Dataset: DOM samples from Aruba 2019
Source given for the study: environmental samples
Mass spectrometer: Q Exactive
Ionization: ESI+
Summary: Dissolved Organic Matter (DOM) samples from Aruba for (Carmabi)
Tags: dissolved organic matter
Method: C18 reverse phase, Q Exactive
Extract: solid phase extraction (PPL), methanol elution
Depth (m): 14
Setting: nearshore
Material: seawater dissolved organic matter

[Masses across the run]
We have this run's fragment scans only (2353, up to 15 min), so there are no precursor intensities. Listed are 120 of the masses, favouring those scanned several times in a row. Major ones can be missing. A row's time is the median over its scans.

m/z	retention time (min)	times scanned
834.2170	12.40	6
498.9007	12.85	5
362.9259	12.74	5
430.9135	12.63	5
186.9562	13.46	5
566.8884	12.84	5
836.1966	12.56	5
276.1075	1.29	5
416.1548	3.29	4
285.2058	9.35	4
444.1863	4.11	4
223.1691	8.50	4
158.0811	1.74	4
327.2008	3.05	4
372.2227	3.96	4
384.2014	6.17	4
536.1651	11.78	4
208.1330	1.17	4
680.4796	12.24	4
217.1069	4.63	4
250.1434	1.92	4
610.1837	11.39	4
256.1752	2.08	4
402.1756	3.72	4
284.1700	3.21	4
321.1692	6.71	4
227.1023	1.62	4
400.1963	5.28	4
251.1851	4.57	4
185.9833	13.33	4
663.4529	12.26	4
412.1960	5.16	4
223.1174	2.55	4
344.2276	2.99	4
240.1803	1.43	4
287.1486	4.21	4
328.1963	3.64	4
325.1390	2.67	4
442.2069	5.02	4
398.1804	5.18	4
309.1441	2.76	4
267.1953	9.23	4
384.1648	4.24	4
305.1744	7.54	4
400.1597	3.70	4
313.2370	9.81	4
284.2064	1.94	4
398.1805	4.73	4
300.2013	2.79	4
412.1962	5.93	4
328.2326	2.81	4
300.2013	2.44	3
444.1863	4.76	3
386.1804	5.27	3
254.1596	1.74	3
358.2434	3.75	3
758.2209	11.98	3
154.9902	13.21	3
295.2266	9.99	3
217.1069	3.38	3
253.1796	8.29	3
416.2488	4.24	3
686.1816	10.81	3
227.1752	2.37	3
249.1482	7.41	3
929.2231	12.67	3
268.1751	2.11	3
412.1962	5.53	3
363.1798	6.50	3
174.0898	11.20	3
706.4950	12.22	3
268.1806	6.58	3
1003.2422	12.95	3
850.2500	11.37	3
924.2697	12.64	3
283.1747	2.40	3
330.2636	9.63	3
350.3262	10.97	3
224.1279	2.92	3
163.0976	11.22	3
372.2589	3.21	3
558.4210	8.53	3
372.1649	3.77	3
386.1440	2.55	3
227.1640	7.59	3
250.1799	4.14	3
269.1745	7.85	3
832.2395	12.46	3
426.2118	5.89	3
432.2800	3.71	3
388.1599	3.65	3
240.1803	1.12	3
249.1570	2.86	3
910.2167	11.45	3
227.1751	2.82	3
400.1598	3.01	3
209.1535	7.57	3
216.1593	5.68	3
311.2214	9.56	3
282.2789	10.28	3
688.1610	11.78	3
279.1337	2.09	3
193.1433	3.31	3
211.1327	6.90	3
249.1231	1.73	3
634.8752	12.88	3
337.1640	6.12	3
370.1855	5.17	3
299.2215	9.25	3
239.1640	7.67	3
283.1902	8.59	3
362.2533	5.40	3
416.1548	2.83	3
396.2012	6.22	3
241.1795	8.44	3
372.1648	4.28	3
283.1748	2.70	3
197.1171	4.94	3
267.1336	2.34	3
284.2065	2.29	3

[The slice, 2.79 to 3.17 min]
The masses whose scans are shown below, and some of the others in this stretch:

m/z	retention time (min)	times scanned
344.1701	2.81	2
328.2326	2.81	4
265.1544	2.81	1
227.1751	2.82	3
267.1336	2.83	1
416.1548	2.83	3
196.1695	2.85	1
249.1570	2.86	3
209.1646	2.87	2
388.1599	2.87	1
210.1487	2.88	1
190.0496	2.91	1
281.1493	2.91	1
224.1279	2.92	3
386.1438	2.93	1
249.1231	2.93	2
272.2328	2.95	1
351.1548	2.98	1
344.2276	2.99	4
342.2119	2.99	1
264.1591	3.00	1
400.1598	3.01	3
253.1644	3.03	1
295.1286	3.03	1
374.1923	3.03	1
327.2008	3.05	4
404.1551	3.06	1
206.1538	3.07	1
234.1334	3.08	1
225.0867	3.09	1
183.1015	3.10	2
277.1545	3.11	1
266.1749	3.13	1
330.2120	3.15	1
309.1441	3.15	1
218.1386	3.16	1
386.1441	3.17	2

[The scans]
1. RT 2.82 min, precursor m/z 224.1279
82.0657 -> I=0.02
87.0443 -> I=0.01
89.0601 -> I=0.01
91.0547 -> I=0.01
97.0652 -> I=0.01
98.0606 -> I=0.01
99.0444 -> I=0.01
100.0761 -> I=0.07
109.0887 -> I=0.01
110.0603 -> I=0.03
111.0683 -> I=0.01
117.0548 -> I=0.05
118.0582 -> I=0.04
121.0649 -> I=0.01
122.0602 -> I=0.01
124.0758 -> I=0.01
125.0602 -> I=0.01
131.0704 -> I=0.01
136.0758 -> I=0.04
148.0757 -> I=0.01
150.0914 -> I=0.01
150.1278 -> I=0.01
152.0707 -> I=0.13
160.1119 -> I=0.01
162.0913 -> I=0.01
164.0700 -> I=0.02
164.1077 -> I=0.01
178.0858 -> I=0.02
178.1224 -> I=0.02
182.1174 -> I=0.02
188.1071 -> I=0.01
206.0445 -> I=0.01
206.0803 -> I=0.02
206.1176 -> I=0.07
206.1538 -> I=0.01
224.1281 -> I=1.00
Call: Composition C12H18NO3+; not identified further.
Assigned peaks:
- 82.0657: C5H8N+
- 87.0443: C4H7O2+
- 91.0547: C7H7+
- 97.0652: C6H9O+
- 98.0606: C5H8NO+
- 99.0444: C5H7O2+
- 100.0761: C5H10NO+
- 110.0603: C6H8NO+
- 117.0548: C5H9O3+
- 121.0649: C8H9O+
- 122.0602: C7H8NO+
- 124.0758: C7H10NO+
- 125.0602: C7H9O2+
- 131.0704: C6H11O3+
- 136.0758: C8H10NO+
- 148.0757: C9H10NO+
- 150.0914: C9H12NO+
- 150.1278: C10H16N+
- 152.0707: C8H10NO2+
- 160.1119: C11H14N+
- 162.0913: C10H12NO+
- 164.0700: C9H10NO2+
- 164.1077: C10H14NO+
- 178.0858: C10H12NO2+
- 178.1224: C11H16NO+
- 182.1174: C10H16NO2+
- 188.1071: C12H14NO+
- 206.1176: C12H16NO2+
- 224.1281: C12H18NO3+ (precursor)

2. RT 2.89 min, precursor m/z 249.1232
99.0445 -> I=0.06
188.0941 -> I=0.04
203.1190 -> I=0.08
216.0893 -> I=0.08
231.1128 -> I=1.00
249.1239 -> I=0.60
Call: Composition C13H17N2O3+; not identified further.
Assigned peaks:
- 99.0445: C5H7O2+
- 203.1190: C12H15N2O+
- 231.1128: C13H15N2O2+
- 249.1239: C13H17N2O3+ (precursor)

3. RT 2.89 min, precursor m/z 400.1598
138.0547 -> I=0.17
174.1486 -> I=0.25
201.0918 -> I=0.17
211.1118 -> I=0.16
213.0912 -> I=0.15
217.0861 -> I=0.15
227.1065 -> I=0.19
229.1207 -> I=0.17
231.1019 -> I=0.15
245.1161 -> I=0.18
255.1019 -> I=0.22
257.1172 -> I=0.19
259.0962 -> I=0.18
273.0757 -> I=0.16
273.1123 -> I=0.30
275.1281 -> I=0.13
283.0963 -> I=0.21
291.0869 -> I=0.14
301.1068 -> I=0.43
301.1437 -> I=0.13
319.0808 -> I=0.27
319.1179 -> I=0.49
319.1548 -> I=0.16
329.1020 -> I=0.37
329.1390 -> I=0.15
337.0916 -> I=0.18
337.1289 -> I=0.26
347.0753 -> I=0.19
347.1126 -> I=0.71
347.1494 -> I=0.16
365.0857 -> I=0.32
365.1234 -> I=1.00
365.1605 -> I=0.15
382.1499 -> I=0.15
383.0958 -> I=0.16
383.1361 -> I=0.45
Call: Composition C18H26NO9+; not identified further.
Assigned peaks:
- 174.1486: C9H20NO2+
- 201.0918: C13H13O2+
- 211.1118: C15H15O+
- 213.0912: C14H13O2+
- 217.0861: C13H13O3+
- 227.1065: C15H15O2+
- 231.1019: C14H15O3+
- 255.1019: C16H15O3+
- 257.1172: C16H17O3+
- 259.0962: C15H15O4+
- 273.0757: C15H13O5+
- 273.1123: C16H17O4+
- 275.1281: C16H19O4+
- 283.0963: C17H15O4+
- 291.0869: C15H15O6+
- 301.1068: C17H17O5+
- 319.0808: C16H15O7+
- 319.1179: C17H19O6+
- 329.1020: C18H17O6+
- 337.0916: C16H17O8+
- 337.1289: C17H21O7+
- 347.1126: C18H19O7+
- 365.1234: C18H21O8+
- 382.1499: C18H24NO8+

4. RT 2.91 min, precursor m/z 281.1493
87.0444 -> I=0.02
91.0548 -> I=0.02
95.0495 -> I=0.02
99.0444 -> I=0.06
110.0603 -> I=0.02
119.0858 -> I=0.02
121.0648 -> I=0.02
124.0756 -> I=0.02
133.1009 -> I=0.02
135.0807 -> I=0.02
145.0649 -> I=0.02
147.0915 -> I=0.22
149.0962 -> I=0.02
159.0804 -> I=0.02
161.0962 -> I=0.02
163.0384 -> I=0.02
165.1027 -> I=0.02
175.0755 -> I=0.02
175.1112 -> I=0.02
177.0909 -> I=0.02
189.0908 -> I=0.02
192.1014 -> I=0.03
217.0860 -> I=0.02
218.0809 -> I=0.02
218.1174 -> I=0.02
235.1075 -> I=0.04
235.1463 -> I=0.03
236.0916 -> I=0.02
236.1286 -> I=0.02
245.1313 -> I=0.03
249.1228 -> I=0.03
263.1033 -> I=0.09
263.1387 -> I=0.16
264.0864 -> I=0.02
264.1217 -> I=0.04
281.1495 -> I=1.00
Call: Composition C14H21N2O4+; not identified further.
Assigned peaks:
- 87.0444: C4H7O2+
- 91.0548: C7H7+
- 95.0495: C6H7O+
- 99.0444: C5H7O2+
- 110.0603: C6H8NO+
- 119.0858: C9H11+
- 121.0648: C8H9O+
- 124.0756: C7H10NO+
- 133.1009: C10H13+
- 135.0807: C9H11O+
- 145.0649: C10H9O+
- 147.0915: C9H11N2+
- 159.0804: C11H11O+
- 161.0962: C11H13O+
- 163.0384: C9H7O3+
- 165.1027: C9H13N2O+
- 175.0755: C11H11O2+
- 175.1112: C12H15O+
- 177.0909: C11H13O2+
- 189.0908: C12H13O2+
- 192.1014: C11H14NO2+
- 217.0860: C13H13O3+
- 218.0809: C12H12NO3+
- 218.1174: C13H16NO2+
- 235.1075: C12H15N2O3+
- 236.0916: C12H14NO4+
- 236.1286: C13H18NO3+
- 263.1387: C14H19N2O3+
- 281.1495: C14H21N2O4+ (precursor)

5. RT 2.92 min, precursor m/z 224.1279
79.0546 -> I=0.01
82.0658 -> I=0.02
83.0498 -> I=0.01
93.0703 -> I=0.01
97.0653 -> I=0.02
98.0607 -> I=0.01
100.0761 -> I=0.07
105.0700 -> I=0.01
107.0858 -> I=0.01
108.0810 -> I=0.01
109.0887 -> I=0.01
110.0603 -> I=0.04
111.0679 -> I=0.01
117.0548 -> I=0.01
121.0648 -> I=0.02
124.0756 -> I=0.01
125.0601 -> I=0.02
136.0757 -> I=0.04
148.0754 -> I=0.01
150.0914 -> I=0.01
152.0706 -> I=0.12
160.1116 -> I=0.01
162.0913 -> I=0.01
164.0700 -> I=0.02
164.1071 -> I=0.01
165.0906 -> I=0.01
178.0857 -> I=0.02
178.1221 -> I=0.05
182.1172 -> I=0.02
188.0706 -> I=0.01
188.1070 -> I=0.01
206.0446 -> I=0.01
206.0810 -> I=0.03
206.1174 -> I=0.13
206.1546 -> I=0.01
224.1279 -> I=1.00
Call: Composition C12H18NO3+; not identified further.
Assigned peaks:
- 79.0546: C6H7+
- 82.0658: C5H8N+
- 83.0498: C5H7O+
- 93.0703: C7H9+
- 97.0653: C6H9O+
- 98.0607: C5H8NO+
- 100.0761: C5H10NO+
- 105.0700: C8H9+
- 107.0858: C8H11+
- 108.0810: C7H10N+
- 110.0603: C6H8NO+
- 117.0548: C5H9O3+
- 121.0648: C8H9O+
- 124.0756: C7H10NO+
- 125.0601: C7H9O2+
- 136.0757: C8H10NO+
- 148.0754: C9H10NO+
- 150.0914: C9H12NO+
- 152.0706: C8H10NO2+
- 160.1116: C11H14N+
- 162.0913: C10H12NO+
- 164.0700: C9H10NO2+
- 164.1071: C10H14NO+
- 165.0906: C10H13O2+
- 178.0857: C10H12NO2+
- 178.1221: C11H16NO+
- 182.1172: C10H16NO2+
- 188.1070: C12H14NO+
- 206.1174: C12H16NO2+
- 224.1279: C12H18NO3+ (precursor)

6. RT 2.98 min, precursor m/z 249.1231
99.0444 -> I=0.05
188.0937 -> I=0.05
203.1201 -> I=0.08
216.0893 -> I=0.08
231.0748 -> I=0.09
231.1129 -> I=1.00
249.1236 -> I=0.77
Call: Composition C13H17N2O3+; not identified further.
Assigned peaks:
- 99.0444: C5H7O2+
- 231.1129: C13H15N2O2+
- 249.1236: C13H17N2O3+ (precursor)

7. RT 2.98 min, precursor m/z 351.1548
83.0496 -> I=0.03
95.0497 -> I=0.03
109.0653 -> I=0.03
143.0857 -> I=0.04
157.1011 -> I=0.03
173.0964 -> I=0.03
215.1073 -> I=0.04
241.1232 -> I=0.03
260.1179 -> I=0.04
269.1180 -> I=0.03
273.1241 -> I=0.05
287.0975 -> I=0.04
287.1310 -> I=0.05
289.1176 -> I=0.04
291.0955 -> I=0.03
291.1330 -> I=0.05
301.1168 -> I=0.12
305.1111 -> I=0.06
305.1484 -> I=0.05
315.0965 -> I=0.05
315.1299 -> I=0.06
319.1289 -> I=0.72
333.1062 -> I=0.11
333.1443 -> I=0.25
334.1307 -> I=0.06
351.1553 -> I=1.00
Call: Best ion formula, uncertain: C17H23N2O6+.
Assigned peaks:
- 83.0496: C5H7O+
- 95.0497: C6H7O+
- 109.0653: C7H9O+
- 143.0857: C11H11+
- 157.1011: C12H13+
- 173.0964: C12H13O+
- 215.1073: C14H15O2+
- 241.1232: C16H17O2+
- 273.1241: C15H17N2O3+
- 319.1289: C16H19N2O5+
- 333.1443: C17H21N2O5+
- 351.1553: C17H23N2O6+ (precursor)

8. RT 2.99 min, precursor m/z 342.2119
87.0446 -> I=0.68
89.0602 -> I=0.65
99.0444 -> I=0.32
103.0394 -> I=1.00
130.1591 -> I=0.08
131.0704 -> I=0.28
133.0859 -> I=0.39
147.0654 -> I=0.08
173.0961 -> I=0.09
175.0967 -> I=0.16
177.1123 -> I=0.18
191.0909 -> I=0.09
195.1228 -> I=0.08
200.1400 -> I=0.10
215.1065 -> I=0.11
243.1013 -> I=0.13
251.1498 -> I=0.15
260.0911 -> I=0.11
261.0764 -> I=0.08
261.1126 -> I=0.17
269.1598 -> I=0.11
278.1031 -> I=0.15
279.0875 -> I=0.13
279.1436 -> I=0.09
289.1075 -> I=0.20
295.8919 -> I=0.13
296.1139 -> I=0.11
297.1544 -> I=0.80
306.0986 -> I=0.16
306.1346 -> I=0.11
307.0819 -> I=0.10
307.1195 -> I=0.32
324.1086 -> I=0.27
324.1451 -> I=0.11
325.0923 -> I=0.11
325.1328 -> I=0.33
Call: Likely formula C14H28O8 ([M+NH4]+, ion C14H32NO8+).
Assigned peaks:
- 87.0446: C4H7O2+
- 89.0602: C4H9O2+
- 99.0444: C5H7O2+
- 103.0394: C4H7O3+
- 131.0704: C6H11O3+
- 133.0859: C6H13O3+
- 147.0654: C6H11O4+
- 173.0961: C12H13O+
- 175.0967: C8H15O4+
- 177.1123: C8H17O4+
- 195.1228: C8H19O5+
- 251.1498: C11H23O6+
- 269.1598: C11H25O7+
- 279.1436: C12H23O7+
- 297.1544: C12H25O8+

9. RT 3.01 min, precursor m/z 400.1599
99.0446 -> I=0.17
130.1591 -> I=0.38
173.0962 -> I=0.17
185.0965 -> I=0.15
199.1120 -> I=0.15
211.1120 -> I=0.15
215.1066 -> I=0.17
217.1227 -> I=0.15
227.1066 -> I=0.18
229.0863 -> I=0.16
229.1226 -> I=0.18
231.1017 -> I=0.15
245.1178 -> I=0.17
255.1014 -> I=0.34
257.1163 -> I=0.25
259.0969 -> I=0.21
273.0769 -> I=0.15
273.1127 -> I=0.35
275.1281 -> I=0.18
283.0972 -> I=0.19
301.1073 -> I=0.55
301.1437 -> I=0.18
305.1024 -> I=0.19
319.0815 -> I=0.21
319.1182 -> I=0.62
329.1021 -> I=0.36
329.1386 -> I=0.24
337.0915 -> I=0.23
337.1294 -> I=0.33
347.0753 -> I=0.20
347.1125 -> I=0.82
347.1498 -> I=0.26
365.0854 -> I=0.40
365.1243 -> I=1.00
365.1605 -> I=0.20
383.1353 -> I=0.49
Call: Composition C18H26NO9+; not identified further.
Assigned peaks:
- 99.0446: C5H7O2+
- 173.0962: C12H13O+
- 185.0965: C13H13O+
- 199.1120: C14H15O+
- 211.1120: C15H15O+
- 215.1066: C14H15O2+
- 217.1227: C14H17O2+
- 227.1066: C15H15O2+
- 229.1226: C15H17O2+
- 231.1017: C14H15O3+
- 245.1178: C15H17O3+
- 255.1014: C16H15O3+
- 259.0969: C15H15O4+
- 273.0769: C15H13O5+
- 273.1127: C16H17O4+
- 275.1281: C16H19O4+
- 283.0972: C17H15O4+
- 301.1073: C17H17O5+
- 305.1024: C16H17O6+
- 319.0815: C16H15O7+
- 319.1182: C17H19O6+
- 329.1021: C18H17O6+
- 337.0915: C16H17O8+
- 337.1294: C17H21O7+
- 347.1125: C18H19O7+
- 365.1243: C18H21O8+
- 383.1353: C18H23O9+

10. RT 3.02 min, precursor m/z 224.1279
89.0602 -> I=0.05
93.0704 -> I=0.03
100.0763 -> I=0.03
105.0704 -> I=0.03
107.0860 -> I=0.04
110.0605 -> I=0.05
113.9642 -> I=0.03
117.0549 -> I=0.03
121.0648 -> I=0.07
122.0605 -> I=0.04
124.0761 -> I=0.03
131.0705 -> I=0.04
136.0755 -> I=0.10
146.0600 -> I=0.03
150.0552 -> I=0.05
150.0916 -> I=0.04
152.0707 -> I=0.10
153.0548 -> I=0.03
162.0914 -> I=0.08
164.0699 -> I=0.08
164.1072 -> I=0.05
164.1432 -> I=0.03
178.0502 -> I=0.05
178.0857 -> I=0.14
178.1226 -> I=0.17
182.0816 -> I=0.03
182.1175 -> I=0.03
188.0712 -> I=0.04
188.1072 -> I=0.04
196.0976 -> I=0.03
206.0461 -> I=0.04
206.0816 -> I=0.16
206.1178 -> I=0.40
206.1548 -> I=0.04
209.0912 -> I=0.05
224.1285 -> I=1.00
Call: Composition C12H18NO3+; not identified further.
Assigned peaks:
- 93.0704: C7H9+
- 100.0763: C5H10NO+
- 105.0704: C8H9+
- 107.0860: C8H11+
- 110.0605: C6H8NO+
- 117.0549: C5H9O3+
- 121.0648: C8H9O+
- 122.0605: C7H8NO+
- 124.0761: C7H10NO+
- 131.0705: C6H11O3+
- 136.0755: C8H10NO+
- 146.0600: C9H8NO+
- 150.0552: C8H8NO2+
- 150.0916: C9H12NO+
- 152.0707: C8H10NO2+
- 153.0548: C8H9O3+
- 162.0914: C10H12NO+
- 164.0699: C9H10NO2+
- 164.1072: C10H14NO+
- 178.0857: C10H12NO2+
- 178.1226: C11H16NO+
- 182.0816: C9H12NO3+
- 182.1175: C10H16NO2+
- 188.1072: C12H14NO+
- 196.0976: C10H14NO3+
- 206.1178: C12H16NO2+
- 224.1285: C12H18NO3+ (precursor)

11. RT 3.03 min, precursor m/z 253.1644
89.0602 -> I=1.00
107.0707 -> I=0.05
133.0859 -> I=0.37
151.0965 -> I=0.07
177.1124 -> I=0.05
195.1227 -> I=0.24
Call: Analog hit: Tetraethyleneglycol monobutyl ether | CCCCOCCOCCOCCOCCO | [M+H]+ | delta +1.9793 | +O -CH2. Formula C11H24O6, [M+H]+. The link is tentative.
Assigned peaks:
- 89.0602: C4H9O2+
- 107.0707: C4H11O3+
- 133.0859: C6H13O3+
- 151.0965: C6H15O4+
- 177.1124: C8H17O4+
- 195.1227: C8H19O5+

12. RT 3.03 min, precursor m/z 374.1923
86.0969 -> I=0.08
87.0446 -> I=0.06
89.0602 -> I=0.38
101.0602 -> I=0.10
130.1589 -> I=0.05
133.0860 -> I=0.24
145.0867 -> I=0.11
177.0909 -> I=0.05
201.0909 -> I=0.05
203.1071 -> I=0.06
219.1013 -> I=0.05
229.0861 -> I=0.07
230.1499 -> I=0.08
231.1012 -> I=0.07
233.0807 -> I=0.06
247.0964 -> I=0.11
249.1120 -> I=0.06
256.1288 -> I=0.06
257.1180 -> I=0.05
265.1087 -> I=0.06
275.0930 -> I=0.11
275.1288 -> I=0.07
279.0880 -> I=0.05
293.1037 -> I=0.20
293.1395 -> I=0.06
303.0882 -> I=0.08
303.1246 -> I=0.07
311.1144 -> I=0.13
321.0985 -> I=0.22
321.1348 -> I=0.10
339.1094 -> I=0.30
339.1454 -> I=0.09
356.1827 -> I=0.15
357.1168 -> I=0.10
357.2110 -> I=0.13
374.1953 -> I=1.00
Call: Losses from the precursor: H2O to 356.1827. Low-mass fragments fit 145.0867 C7H13O3+, 133.0860 C6H13O3+, 130.1589 C8H20N+, 101.0602 C5H9O2+, 89.0602 C4H9O2+, 87.0446 C4H7O2+, 86.0969 C5H12N+. Possible markers: 133.0860 (polyethylene glycol unit), 89.0602 (polyethylene glycol unit), 86.0969 (leucine or isoleucine immonium).

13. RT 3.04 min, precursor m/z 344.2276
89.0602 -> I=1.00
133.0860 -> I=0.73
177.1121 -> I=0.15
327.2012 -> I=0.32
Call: heptaethylene glycol, OCCOCCOCCOCCOCCOCCOCCO; C14H30O8, [M+NH4]+. No standard was run. Likely class: Organooxygen compounds.
Assigned peaks:
- 89.0602: C4H9O2+
- 133.0860: C6H13O3+
- 177.1121: C8H17O4+
- 327.2012: C14H31O8+
Structure candidates for C14H30O8 [M+NH4]+, most likely first:
- heptaethylene glycol, OCCOCCOCCOCCOCCOCCOCCO: 0.96
- other: 0.04

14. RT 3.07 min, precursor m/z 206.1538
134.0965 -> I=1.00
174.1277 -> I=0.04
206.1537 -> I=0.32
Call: Composition C13H20NO+; not identified further.
Assigned peaks:
- 134.0965: C9H12N+
- 174.1277: C12H16N+
- 206.1537: C13H20NO+ (precursor)

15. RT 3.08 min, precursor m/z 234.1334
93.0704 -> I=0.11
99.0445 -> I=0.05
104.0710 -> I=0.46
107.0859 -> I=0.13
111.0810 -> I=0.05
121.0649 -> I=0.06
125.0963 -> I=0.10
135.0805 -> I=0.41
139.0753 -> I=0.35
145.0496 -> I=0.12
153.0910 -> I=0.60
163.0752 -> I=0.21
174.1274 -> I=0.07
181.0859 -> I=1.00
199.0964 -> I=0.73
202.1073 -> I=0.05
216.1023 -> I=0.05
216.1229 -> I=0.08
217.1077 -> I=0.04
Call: Composition C10H20NO5+; not identified further.
Assigned peaks:
- 93.0704: C7H9+
- 99.0445: C5H7O2+
- 107.0859: C8H11+
- 111.0810: C7H11O+
- 121.0649: C8H9O+
- 125.0963: C8H13O+
- 135.0805: C9H11O+
- 139.0753: C8H11O2+
- 145.0496: C6H9O4+
- 153.0910: C9H13O2+
- 163.0752: C10H11O2+
- 181.0859: C10H13O3+
- 199.0964: C10H15O4+
- 202.1073: C9H16NO4+
- 216.1229: C10H18NO4+
- 217.1077: C10H17O5+

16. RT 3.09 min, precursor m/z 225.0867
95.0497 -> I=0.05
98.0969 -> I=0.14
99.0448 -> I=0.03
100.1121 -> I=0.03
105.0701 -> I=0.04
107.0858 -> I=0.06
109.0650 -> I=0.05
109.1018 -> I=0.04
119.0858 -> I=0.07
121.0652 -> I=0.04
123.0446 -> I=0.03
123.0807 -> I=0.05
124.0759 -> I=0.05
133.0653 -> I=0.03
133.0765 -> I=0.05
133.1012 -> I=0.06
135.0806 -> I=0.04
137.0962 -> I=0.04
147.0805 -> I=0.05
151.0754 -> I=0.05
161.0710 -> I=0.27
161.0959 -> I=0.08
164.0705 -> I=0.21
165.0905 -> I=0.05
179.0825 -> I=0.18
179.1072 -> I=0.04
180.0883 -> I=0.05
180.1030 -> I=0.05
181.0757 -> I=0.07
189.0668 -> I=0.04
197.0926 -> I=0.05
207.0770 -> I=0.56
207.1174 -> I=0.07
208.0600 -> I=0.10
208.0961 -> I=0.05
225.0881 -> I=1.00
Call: Likely formula C10H12N2O4 ([M+H]+, ion C10H13N2O4+).
Assigned peaks:
- 95.0497: C6H7O+
- 99.0448: C5H7O2+
- 105.0701: C8H9+
- 107.0858: C8H11+
- 109.0650: C7H9O+
- 109.1018: C8H13+
- 119.0858: C9H11+
- 121.0652: C8H9O+
- 123.0446: C7H7O2+
- 123.0807: C8H11O+
- 124.0759: C7H10NO+
- 133.0653: C9H9O+
- 133.0765: C8H9N2+
- 135.0806: C9H11O+
- 137.0962: C9H13O+
- 151.0754: C9H11O2+
- 161.0710: C9H9N2O+
- 164.0705: C9H10NO2+
- 179.0825: C9H11N2O2+
- 189.0668: C10H9N2O2+
- 197.0926: C9H13N2O3+
- 207.0770: C10H11N2O3+
- 208.0600: C10H10NO4+
- 225.0881: C10H13N2O4+ (precursor)

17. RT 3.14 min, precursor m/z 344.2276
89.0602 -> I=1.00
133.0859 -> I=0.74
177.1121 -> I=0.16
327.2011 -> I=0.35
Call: heptaethylene glycol, OCCOCCOCCOCCOCCOCCOCCO; C14H30O8, [M+NH4]+. No standard was run. Likely class: Organooxygen compounds.
Assigned peaks:
- 89.0602: C4H9O2+
- 133.0859: C6H13O3+
- 177.1121: C8H17O4+
- 327.2011: C14H31O8+
Structure candidates for C14H30O8 [M+NH4]+, most likely first:
- heptaethylene glycol, OCCOCCOCCOCCOCCOCCOCCO: 0.96
- other: 0.04

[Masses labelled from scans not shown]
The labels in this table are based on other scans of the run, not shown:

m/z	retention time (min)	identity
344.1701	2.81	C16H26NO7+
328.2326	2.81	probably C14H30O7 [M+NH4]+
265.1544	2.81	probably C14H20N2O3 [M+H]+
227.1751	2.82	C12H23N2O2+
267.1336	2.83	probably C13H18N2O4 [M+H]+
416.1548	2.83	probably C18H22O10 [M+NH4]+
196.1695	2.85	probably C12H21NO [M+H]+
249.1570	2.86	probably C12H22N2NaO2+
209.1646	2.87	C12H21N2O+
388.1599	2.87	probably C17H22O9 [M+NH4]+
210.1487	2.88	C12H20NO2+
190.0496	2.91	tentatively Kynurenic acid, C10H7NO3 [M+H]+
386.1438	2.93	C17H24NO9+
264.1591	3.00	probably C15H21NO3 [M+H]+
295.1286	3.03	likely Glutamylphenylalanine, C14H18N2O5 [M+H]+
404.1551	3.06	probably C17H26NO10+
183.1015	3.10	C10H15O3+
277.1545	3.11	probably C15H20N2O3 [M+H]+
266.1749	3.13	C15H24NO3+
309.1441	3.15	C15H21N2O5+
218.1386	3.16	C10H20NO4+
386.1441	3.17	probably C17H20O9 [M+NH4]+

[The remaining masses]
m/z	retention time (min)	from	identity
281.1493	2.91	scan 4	C14H21N2O4+
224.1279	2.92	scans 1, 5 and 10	C12H18NO3+
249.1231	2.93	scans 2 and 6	C13H17N2O3+
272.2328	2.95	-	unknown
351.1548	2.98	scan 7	tentatively C17H23N2O6+
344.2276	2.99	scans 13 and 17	heptaethylene glycol, C14H30O8 [M+NH4]+, usually a lab contaminant
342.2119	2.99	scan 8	probably C14H28O8 [M+NH4]+
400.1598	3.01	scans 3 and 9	C18H26NO9+
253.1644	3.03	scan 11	probably C11H24O6 [M+H]+
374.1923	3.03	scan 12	unknown
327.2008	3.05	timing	probably [M+H]+ of the molecule that gives 344.2276 (heptaethylene glycol), usually a lab contaminant
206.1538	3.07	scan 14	C13H20NO+
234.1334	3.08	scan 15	C10H20NO5+
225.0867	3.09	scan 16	probably C10H12N2O4 [M+H]+
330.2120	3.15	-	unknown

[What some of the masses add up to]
- At 2.99 min, 2 masses probably come from one molecule, heptaethylene glycol (C14H30O8), usually a lab contaminant: 344.2276 [M+NH4]+ and 327.2008 [M+H]+.